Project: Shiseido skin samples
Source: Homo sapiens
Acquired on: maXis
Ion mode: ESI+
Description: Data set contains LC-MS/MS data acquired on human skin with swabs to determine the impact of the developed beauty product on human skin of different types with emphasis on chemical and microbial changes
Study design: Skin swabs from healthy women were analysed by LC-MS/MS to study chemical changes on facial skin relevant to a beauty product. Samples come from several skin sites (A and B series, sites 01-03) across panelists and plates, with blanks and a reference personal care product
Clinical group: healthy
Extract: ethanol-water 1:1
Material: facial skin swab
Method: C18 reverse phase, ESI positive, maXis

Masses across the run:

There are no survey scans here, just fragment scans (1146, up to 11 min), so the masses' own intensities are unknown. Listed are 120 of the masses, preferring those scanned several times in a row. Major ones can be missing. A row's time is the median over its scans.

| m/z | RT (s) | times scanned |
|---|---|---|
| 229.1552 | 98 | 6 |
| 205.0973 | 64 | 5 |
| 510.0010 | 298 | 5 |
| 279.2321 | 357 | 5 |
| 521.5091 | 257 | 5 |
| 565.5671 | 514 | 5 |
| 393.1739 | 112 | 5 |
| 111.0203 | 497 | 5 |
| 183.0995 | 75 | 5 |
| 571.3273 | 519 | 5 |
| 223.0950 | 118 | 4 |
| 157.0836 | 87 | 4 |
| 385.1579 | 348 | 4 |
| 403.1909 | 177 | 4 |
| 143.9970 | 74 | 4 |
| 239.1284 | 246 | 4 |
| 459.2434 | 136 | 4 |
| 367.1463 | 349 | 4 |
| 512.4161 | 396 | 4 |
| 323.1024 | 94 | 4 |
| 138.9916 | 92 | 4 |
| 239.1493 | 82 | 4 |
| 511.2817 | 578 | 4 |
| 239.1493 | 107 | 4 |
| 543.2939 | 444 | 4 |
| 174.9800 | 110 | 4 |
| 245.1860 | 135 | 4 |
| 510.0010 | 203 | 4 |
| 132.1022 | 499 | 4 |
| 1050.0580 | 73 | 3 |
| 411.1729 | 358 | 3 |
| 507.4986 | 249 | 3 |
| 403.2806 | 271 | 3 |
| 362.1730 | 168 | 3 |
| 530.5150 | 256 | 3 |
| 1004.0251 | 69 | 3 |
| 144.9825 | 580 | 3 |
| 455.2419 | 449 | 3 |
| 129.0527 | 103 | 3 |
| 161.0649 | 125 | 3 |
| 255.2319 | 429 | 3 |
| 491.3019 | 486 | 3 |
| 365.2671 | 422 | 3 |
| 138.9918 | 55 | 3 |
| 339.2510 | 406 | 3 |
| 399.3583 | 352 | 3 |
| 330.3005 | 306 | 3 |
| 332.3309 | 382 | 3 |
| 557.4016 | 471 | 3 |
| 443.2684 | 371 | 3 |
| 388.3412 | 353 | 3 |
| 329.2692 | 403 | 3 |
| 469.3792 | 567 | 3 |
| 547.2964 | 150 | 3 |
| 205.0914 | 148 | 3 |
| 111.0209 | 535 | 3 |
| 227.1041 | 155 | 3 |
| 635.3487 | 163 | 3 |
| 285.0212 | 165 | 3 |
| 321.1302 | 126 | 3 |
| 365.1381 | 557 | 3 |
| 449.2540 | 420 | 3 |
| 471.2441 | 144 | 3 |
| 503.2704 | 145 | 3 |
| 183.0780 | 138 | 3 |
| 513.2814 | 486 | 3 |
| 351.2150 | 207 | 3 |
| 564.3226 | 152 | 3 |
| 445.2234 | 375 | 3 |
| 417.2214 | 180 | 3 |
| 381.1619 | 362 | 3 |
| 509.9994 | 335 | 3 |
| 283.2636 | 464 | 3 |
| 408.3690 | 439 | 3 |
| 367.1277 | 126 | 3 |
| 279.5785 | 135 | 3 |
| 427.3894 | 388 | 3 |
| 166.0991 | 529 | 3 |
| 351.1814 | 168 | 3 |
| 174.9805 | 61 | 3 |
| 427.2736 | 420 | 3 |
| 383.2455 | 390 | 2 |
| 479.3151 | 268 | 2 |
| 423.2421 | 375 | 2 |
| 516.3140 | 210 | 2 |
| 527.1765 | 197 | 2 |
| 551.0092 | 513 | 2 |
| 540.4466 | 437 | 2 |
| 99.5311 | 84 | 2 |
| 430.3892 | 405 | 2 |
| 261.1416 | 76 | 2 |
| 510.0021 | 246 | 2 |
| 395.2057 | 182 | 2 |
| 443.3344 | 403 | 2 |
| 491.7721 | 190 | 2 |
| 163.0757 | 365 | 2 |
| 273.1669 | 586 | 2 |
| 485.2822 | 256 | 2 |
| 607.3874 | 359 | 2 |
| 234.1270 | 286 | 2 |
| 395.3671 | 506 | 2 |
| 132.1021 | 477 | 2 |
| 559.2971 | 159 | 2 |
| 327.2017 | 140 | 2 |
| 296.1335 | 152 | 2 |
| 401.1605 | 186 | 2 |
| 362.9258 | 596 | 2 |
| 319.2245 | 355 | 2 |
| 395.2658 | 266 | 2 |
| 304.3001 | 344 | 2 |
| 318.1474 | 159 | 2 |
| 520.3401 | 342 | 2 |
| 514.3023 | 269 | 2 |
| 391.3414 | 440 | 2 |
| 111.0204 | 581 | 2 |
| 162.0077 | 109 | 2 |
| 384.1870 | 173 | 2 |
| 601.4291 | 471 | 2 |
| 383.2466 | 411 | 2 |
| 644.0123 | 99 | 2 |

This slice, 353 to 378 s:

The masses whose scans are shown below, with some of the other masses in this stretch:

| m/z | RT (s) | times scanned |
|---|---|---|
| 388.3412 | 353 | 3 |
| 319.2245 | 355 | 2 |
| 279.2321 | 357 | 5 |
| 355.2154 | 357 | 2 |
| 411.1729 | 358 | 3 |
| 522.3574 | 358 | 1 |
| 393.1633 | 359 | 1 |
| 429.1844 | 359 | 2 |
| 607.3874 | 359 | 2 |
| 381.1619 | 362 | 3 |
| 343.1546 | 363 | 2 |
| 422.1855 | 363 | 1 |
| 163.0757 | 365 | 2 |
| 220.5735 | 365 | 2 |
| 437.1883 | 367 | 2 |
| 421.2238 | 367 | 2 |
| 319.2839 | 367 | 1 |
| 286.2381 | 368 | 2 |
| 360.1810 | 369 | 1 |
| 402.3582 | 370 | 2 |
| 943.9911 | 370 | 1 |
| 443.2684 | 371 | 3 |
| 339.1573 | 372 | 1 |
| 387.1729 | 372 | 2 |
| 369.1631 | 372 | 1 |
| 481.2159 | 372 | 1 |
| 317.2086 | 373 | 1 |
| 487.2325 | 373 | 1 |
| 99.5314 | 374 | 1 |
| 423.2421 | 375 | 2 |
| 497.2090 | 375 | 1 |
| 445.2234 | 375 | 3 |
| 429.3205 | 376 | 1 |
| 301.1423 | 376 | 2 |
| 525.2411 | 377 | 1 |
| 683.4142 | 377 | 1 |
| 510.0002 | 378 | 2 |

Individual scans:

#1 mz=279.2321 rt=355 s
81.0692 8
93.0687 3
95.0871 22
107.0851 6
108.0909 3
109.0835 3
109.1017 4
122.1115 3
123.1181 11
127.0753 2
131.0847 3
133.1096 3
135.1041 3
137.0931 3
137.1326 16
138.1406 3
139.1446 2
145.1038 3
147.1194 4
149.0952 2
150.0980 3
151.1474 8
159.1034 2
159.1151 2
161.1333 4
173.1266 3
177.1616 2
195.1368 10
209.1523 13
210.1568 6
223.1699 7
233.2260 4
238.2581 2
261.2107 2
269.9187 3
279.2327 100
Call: Composition C18H31O2+; not identified further.
Peak assignments: m/z 81.0692 C6H9+; m/z 93.0687 C7H9+; m/z 95.0871 C7H11+; m/z 107.0851 C8H11+; m/z 109.1017 C8H13+; m/z 123.1181 C9H15+; m/z 127.0753 C7H11O2+; m/z 131.0847 C10H11+; m/z 137.1326 C10H17+; m/z 149.0952 C10H13O+; m/z 151.1474 C11H19+; m/z 161.1333 C12H17+; m/z 195.1368 C12H19O2+ (loss of C6H12); m/z 209.1523 C13H21O2+ (loss of C5H10); m/z 223.1699 C14H23O2+ (loss of C4H8); m/z 233.2260 C17H29+ (loss of CH2O2); m/z 279.2327 C18H31O2+ (precursor)

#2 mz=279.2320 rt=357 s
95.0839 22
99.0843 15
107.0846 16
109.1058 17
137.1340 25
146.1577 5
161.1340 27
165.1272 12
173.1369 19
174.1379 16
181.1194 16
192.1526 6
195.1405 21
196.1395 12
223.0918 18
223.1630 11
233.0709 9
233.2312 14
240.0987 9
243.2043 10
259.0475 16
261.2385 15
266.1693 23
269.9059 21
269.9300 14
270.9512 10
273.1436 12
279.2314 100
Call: Tentative composition C18H31O2+.

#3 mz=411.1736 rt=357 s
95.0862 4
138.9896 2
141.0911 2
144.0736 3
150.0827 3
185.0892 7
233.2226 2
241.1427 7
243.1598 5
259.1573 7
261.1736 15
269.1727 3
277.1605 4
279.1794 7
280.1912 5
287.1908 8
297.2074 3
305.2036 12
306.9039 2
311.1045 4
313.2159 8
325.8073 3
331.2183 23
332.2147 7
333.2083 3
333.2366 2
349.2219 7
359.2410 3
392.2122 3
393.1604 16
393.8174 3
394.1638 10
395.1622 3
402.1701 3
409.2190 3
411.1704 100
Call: Losses from the precursor: H2O to 393.1604, SO3 to 331.2183. Low-mass fragments fit 95.0862 C7H11+. No formula scored well. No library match.

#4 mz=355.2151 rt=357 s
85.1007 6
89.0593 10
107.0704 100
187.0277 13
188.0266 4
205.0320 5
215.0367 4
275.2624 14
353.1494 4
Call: [M+H]+ of C16H34O6S; probably 2-(2-dodecoxyethoxy)ethyl hydrogen sulfate, CCCCCCCCCCCCOCCOCCOS(=O)(=O)O or a near isomer. Likely class: Organic sulfuric acids and derivatives.
Peak assignments: m/z 85.1007 C6H13+; m/z 89.0593 C4H9O2+; m/z 107.0704 C4H11O3+; m/z 187.0277 C4H11O6S+

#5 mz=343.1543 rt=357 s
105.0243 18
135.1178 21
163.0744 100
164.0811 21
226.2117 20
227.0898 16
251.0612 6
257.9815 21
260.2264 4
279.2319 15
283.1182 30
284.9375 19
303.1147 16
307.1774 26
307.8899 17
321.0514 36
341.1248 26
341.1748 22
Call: Tentative composition C20H23O5+. Some main peaks are unassigned, so the spectrum may be mixed.

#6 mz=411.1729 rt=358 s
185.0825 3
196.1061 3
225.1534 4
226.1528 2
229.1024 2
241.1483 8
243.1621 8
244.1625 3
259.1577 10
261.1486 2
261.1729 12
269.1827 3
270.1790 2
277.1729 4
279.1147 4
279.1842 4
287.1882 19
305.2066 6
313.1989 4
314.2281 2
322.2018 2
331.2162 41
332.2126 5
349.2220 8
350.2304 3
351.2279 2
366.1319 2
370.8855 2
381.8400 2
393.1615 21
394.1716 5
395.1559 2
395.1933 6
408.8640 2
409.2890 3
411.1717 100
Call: Losses from the precursor: H2O to 393.1615, SO3 to 331.2162, H3PO4 to 313.1989. No formula scored well. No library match.

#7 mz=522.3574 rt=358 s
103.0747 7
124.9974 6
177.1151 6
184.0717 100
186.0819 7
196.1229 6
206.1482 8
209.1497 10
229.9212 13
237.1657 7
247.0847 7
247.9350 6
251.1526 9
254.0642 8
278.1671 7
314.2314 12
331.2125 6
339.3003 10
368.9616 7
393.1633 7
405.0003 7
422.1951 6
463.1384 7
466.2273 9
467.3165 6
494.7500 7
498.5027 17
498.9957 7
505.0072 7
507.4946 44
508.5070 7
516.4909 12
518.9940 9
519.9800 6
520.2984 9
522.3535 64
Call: Tentative composition C26H53NO7P+. Likely class: Glycerophospholipids.
Peak assignments: m/z 103.0747 C5H11O2+; m/z 184.0717 C5H15NO4P+; m/z 237.1657 C18H21+; m/z 314.2314 C17H32NO4+; m/z 467.3165 C23H48O7P+ (loss of C3H5N); m/z 522.3535 C26H53NO7P+ (precursor)

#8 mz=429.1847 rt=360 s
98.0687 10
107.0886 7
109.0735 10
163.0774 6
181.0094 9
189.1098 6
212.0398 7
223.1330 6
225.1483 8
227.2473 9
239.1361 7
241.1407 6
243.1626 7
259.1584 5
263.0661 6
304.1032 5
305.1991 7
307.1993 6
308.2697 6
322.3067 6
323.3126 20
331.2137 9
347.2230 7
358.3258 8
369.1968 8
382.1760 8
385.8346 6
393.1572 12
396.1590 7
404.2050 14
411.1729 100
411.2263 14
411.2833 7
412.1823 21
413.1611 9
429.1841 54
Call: Tentative composition C21H23F2N6O2+.
Peak assignments: m/z 107.0886 C5H12FO+; m/z 239.1361 C13H17F2N2+; m/z 304.1032 C14H12F2N5O+; m/z 411.1729 C21H21F2N6O+ (loss of H2O); m/z 429.1841 C21H23F2N6O2+ (precursor)

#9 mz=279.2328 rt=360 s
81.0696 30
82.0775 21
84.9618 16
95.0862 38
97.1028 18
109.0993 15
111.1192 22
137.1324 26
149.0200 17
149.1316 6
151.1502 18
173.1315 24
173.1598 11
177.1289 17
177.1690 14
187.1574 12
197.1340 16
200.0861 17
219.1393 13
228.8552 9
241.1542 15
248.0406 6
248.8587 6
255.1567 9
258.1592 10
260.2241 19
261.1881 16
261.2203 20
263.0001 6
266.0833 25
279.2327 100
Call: Tentative composition C18H31O2+.

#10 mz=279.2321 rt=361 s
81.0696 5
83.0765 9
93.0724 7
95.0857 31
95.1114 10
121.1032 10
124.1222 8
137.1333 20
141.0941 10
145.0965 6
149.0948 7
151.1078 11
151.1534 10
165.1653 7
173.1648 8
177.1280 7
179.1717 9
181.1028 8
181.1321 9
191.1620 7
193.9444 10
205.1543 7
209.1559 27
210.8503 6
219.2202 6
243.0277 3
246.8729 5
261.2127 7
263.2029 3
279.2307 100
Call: Tentative composition C18H31O2+.

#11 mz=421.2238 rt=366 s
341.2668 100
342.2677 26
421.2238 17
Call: [M+Na]+ of C18H38O7S; probably 2-[2-(2-dodecoxyethoxy)ethoxy]ethyl hydrogen sulfate, CCCCCCCCCCCCOCCOCCOCCOS(=O)(=O)O or a near isomer.
Peak assignments: m/z 341.2668 C18H38NaO4+ (loss of SO3); m/z 421.2238 C18H38NaO7S+ (precursor)

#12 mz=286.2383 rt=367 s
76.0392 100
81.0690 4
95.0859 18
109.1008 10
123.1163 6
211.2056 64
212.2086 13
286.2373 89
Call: [M+H]+ of C16H31NO3; probably Gly-C14:0, CCCCCCCCCCCCCC(=O)NCC(=O)O or a near isomer. Likely class: Carboxylic acids and derivatives.
Peak assignments: m/z 76.0392 C2H6NO2+; m/z 81.0690 C6H9+; m/z 95.0859 C7H11+; m/z 109.1008 C8H13+; m/z 123.1163 C9H15+; m/z 211.2056 C14H27O+ (loss of C2H5NO2); m/z 286.2373 C16H32NO3+ (precursor)

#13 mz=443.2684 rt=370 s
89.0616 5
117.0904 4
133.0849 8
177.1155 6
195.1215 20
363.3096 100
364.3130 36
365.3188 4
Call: [M+H]+ of C20H42O8S; probably CCCCCCCCCCCCOCCOCCOCCOCCOS(=O)(=O)O or a near isomer. Likely class: Organic sulfuric acids and derivatives.
Peak assignments: m/z 89.0616 C4H9O2+; m/z 117.0904 C6H13O2+; m/z 133.0849 C6H13O3+; m/z 363.3096 C20H43O5+ (loss of SO3)

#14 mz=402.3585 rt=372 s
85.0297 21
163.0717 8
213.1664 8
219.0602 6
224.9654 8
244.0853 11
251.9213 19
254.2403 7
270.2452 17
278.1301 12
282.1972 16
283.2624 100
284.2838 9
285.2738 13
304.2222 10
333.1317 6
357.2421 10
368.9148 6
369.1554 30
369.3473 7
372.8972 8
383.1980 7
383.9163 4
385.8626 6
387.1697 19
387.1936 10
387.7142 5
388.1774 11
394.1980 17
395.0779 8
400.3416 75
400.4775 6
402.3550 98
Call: Composition C23H48NO4+; not identified further. This scan alone may not settle the call.

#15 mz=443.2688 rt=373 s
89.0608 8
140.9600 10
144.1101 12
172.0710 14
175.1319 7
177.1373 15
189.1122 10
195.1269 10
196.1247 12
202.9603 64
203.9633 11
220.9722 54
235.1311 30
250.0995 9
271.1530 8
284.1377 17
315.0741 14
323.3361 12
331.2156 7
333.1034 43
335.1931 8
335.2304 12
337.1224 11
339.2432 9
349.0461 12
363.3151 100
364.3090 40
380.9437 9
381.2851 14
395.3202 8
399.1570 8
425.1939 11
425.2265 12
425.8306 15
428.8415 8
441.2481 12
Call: Composition C20H43O8S+; not identified further. This scan alone may not settle the call. Some main peaks are unassigned, so the spectrum may be mixed.

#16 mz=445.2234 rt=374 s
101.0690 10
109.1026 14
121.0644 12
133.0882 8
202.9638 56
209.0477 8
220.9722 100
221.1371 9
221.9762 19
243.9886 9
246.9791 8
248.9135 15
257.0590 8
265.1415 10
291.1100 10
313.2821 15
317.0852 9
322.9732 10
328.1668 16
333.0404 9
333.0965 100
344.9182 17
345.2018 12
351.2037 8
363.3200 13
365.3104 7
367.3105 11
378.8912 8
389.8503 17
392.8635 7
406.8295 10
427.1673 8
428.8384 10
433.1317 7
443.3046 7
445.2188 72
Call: [M+Na]+ of C20H38O7S; best candidate, uncertain: Docusate, CCCCC(CC)COC(=O)CC(C(=O)OCC(CC)CCCC)S(=O)(=O)O. Likely class: Fatty Acyls.
Peak assignments: m/z 109.1026 C8H13+; m/z 209.0477 C7H13O5S+; m/z 220.9722 C4H6NaO7S+; m/z 265.1415 C13H22NaO4+; m/z 333.0965 C12H22NaO7S+; m/z 445.2188 C20H38NaO7S+ (precursor)
Possible structures for C20H38O7S [M+Na]+ (probability): Docusate, CCCCC(CC)COC(=O)CC(C(=O)OCC(CC)CCCC)S(=O)(=O)O, p=58%; 1,4-dioctoxy-1,4-dioxobutane-2-sulfonic acid, CCCCCCCCOC(=O)CC(C(=O)OCCCCCCCC)S(=O)(=O)O, p=3%; not listed, p=39%

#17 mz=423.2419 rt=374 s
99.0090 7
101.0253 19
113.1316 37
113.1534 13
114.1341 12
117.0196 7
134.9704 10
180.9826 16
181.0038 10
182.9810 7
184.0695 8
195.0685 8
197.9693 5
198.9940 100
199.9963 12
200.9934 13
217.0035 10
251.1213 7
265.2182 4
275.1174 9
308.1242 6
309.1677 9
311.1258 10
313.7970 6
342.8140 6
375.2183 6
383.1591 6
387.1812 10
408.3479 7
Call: Elutes with scan 16, and together they fit one molecule, C20H38O7S, as [M+Na]+ there and [M+H]+ here. So this ion is probably C20H39O7S+.

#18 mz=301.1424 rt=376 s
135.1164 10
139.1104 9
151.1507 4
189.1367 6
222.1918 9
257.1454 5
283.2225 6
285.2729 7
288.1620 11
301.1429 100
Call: Composition C16H22NaO4+; not identified further. This ion alone may not settle the call.

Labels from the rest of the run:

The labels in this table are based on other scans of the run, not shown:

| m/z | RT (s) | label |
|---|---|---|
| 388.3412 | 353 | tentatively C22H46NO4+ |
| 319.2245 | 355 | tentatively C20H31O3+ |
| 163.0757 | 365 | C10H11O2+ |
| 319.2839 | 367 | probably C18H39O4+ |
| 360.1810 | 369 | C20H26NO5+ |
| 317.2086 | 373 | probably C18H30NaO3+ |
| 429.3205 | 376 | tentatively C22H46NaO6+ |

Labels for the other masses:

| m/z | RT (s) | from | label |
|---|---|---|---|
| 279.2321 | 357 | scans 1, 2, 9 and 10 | C18H31O2+ |
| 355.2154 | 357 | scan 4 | likely 2-(2-dodecoxyethoxy)ethyl hydrogen sulfate or an isomer, C16H34O6S [M+H]+, usually a lab contaminant |
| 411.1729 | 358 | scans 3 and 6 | unknown |
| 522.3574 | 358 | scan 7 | tentatively C26H53NO7P+ |
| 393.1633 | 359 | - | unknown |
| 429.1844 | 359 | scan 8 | tentatively C21H23F2N6O2+ |
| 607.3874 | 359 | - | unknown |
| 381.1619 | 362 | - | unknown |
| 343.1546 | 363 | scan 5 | tentatively C20H23O5+ (the spectrum may be mixed) |
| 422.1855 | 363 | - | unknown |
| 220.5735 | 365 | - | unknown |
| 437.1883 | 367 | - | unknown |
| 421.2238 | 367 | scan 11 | likely 2-[2-(2-dodecoxyethoxy)ethoxy]ethyl hydrogen sulfate or an isomer, C18H38O7S [M+Na]+, usually a lab contaminant |
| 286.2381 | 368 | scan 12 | likely Gly-C14:0 or an isomer, C16H31NO3 [M+H]+ |
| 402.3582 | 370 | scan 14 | probably C23H48NO4+ |
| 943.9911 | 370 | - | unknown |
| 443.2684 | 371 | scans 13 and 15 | likely CCCCCCCCCCCCOCCOCCOCCOCCOS(=O)(=O)O or an isomer, C20H42O8S [M+H]+, usually a lab contaminant |
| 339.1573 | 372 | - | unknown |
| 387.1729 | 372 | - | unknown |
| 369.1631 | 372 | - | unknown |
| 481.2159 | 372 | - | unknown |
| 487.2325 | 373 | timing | probably [M+2Na-H]+ of the molecule that gives 443.2684 (likely CCCCCCCCCCCCOCCOCCOCCOCCOS(=O)(=O)O or an isomer), usually a lab contaminant |
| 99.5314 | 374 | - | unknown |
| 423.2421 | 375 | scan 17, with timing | probably [M+H]+ of the molecule that gives 445.2234 (tentatively Docusate), usually a lab contaminant |
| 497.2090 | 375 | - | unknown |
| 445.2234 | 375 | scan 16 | tentatively Docusate, C20H38O7S [M+Na]+, usually a lab contaminant |
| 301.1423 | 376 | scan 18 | probably C16H22NaO4+ |
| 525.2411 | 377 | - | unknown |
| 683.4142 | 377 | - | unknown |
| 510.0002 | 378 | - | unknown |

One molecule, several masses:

- At 371 s, 2 masses probably come from one molecule, likely CCCCCCCCCCCCOCCOCCOCCOCCOS(=O)(=O)O or an isomer (C20H42O8S), usually a lab contaminant: 443.2684 [M+H]+ and 487.2325 [M+2Na-H]+.
- At 375 s, 2 masses probably come from one molecule, tentatively Docusate (C20H38O7S), usually a lab contaminant: 445.2234 [M+Na]+ and 423.2421 [M+H]+.